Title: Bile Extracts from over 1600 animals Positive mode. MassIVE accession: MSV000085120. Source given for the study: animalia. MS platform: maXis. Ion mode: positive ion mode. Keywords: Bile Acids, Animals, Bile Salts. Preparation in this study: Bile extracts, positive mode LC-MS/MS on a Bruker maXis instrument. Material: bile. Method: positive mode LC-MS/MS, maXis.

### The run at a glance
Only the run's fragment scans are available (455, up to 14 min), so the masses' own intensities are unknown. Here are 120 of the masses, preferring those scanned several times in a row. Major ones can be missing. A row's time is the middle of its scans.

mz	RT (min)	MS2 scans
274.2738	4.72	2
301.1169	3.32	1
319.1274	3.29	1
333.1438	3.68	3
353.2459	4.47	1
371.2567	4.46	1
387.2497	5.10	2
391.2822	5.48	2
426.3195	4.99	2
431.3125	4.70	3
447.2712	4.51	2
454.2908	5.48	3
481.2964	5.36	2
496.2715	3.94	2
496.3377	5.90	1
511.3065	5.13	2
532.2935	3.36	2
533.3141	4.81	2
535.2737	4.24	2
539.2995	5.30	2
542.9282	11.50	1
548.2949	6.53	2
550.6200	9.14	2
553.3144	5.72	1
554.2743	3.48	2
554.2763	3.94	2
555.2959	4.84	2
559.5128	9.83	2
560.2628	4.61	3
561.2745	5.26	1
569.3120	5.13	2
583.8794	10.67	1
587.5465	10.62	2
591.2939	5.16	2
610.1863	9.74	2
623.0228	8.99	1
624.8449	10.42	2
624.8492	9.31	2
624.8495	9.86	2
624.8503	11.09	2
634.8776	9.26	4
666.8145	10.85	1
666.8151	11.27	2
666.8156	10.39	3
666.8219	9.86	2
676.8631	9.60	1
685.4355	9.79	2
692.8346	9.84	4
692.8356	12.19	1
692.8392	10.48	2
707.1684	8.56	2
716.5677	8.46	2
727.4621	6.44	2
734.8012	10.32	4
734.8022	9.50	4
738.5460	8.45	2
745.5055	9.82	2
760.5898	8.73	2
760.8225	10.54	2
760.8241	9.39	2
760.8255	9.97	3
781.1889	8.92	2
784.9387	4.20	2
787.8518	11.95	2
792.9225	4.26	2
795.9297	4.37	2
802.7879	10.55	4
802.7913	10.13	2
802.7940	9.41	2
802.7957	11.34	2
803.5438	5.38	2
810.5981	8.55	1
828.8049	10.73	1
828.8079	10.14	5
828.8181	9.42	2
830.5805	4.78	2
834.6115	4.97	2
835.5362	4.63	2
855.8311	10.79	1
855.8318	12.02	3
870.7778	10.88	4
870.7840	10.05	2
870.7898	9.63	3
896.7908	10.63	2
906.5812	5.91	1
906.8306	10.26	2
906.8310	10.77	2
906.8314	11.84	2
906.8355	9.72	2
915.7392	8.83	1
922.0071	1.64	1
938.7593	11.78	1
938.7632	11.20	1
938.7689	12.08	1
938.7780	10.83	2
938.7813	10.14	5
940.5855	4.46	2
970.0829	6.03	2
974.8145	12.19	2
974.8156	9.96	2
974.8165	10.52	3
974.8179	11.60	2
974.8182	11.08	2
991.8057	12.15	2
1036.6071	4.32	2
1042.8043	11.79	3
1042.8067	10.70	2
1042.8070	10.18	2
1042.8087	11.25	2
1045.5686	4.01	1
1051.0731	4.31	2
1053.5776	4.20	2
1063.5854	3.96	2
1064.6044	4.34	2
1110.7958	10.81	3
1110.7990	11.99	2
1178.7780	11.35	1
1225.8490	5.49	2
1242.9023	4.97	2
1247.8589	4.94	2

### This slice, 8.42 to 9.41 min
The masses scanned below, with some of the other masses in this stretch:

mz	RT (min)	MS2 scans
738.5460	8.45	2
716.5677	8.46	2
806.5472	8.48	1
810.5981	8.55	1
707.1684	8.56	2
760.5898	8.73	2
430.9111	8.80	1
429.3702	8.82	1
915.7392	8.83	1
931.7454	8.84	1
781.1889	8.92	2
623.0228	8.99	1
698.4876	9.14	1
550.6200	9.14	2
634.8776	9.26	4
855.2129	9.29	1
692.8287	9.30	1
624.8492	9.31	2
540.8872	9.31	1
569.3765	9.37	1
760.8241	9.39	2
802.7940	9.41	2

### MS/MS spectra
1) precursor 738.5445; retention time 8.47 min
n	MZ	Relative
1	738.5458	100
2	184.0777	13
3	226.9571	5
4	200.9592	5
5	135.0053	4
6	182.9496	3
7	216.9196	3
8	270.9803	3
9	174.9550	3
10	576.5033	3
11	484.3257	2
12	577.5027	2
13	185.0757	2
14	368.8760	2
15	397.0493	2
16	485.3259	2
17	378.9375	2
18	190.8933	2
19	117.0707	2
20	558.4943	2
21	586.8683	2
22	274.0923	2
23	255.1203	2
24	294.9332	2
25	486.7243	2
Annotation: Tentative composition C42H77NO7P+. A better scan would help confirm this.

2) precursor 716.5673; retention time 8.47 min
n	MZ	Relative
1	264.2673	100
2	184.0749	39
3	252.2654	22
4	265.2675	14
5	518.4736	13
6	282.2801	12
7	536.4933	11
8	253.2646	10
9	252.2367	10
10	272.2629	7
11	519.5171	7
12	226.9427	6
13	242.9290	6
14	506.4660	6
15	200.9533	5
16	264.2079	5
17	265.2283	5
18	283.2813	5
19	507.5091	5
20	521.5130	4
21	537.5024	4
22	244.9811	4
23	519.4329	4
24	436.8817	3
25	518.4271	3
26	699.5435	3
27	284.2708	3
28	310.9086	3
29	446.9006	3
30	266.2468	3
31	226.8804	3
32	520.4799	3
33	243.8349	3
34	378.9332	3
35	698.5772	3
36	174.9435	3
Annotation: No formula scored well. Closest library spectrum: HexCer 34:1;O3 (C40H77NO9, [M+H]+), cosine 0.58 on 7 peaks; too weak to name it.

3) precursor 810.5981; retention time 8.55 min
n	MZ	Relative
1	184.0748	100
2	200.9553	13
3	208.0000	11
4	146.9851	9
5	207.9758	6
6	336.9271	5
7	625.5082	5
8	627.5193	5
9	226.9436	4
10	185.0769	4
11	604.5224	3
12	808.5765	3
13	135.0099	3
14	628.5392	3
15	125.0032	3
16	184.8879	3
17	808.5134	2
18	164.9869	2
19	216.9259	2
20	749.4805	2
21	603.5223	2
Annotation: [M+H]+ of PC 38:4, C46H84NO8P.

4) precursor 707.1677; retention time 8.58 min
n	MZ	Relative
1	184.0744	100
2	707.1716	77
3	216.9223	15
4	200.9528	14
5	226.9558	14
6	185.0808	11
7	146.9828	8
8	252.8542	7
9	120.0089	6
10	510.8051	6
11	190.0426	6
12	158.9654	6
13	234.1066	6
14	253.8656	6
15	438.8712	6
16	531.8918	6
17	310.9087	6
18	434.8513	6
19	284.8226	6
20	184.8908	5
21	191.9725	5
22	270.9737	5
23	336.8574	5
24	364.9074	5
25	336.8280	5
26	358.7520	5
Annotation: Likely siloxane background ion. A better scan would help confirm this.

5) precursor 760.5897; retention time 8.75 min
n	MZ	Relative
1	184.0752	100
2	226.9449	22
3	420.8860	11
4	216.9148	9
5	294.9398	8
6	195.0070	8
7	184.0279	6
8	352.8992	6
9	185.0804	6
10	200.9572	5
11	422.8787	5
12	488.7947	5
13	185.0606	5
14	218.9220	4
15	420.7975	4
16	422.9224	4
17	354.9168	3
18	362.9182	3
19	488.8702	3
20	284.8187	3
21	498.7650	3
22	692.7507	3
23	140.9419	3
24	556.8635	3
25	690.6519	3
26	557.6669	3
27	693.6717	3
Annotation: Ion C42H83NO8P+, likely [M+H]+ of C42H82NO8P; structure open. A better scan would help confirm this.

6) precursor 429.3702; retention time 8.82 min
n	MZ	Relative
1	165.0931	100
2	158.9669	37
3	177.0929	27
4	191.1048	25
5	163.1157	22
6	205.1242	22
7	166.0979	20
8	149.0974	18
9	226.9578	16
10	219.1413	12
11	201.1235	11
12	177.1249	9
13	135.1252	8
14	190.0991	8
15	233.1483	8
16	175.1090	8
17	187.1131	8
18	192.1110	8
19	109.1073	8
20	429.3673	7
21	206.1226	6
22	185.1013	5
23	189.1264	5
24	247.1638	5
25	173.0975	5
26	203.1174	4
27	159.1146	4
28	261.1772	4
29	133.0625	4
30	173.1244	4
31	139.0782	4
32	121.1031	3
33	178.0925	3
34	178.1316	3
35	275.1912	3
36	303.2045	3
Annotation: Tentative composition C29H49O2+. Much of the strong signal is not assigned to this ion.

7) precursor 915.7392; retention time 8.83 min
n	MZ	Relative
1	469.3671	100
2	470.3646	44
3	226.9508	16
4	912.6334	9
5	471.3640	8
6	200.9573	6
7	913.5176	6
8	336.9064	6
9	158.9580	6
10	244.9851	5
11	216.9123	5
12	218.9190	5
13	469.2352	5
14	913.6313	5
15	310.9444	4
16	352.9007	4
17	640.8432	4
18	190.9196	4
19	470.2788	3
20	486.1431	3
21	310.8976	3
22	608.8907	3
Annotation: Tentative composition C58H100NaO6+. A better scan would help confirm this.

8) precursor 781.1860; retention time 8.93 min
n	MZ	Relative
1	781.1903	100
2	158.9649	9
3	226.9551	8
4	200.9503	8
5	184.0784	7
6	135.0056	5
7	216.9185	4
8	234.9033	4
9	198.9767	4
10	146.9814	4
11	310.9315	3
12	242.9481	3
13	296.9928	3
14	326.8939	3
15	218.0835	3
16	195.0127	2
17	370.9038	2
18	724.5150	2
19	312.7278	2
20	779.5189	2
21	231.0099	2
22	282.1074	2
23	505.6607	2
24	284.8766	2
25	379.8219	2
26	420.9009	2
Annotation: Likely siloxane background ion. A better scan would help confirm this.

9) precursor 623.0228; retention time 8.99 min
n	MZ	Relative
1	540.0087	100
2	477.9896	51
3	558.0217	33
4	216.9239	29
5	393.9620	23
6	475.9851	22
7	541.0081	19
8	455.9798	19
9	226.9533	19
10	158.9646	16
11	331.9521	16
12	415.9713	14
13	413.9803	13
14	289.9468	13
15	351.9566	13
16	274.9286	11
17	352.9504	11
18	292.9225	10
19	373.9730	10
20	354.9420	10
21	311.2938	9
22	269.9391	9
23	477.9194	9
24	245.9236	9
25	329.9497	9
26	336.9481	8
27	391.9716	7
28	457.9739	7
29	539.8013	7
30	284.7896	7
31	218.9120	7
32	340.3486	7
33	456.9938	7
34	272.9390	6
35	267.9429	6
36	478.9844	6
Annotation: Likely inorganic or metal-containing ion. A better scan would help confirm this.

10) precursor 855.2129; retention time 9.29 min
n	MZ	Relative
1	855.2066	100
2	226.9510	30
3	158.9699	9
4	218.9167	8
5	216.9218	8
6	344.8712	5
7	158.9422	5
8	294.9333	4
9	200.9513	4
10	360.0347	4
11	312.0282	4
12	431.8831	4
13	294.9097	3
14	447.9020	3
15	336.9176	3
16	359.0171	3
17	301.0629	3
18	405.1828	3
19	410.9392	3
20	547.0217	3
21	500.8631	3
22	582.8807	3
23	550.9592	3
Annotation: Tentative composition C42H40NaO18+. A better scan would help confirm this.

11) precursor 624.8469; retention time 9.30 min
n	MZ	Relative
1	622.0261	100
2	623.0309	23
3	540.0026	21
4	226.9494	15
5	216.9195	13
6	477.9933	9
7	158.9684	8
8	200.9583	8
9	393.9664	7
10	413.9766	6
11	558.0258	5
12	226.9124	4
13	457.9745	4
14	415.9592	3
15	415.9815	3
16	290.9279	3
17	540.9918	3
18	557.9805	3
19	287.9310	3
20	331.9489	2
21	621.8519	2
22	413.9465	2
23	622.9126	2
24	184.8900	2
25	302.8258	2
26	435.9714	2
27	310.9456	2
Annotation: Likely inorganic or metal-containing ion. A better scan would help confirm this.

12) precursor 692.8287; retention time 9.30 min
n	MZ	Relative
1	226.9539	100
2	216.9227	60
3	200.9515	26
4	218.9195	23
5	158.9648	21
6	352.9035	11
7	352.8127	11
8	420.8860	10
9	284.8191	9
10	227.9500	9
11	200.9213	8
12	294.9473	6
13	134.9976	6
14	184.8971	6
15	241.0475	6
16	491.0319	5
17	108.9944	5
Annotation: Likely inorganic or metal-containing ion.

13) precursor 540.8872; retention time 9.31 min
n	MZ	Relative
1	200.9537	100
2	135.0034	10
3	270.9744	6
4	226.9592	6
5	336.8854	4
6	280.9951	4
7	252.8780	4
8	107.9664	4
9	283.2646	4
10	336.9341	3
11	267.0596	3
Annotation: Likely inorganic or metal-containing ion.

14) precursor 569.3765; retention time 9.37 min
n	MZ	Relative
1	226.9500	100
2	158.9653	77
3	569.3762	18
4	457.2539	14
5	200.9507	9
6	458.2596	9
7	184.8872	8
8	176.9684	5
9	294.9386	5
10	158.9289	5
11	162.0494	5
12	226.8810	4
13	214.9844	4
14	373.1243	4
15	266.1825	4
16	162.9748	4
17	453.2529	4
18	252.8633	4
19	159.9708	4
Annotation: Tentative composition C33H54NaO6+. This ion alone may not settle the call. Much of the strong signal is not assigned to this ion.

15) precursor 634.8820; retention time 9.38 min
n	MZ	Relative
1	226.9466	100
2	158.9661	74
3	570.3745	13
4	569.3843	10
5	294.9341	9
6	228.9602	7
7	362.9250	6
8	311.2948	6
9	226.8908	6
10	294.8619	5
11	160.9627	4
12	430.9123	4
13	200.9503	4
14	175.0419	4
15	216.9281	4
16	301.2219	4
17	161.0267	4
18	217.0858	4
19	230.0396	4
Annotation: Likely inorganic or metal-containing ion.

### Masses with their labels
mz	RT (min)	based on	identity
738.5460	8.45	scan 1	tentatively C42H77NO7P+
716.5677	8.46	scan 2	unlabelled
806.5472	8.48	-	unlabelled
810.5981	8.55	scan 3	PC 38:4, C46H84NO8P [M+H]+
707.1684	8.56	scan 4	probably a siloxane background ion
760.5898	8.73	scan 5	probably C42H82NO8P [M+H]+
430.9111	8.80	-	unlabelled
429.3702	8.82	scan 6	tentatively C29H49O2+ (the spectrum may be mixed)
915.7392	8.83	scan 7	tentatively C58H100NaO6+
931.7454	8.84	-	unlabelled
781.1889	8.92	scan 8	probably a siloxane background ion
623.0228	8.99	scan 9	probably an inorganic or metal-containing ion
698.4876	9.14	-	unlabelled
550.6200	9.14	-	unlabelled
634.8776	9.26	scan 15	probably an inorganic or metal-containing ion
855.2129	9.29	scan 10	tentatively C42H40NaO18+
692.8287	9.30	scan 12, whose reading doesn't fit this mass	unlabelled
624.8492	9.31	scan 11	probably an inorganic or metal-containing ion
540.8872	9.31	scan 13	probably an inorganic or metal-containing ion
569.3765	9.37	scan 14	tentatively C33H54NaO6+ (the spectrum may be mixed)
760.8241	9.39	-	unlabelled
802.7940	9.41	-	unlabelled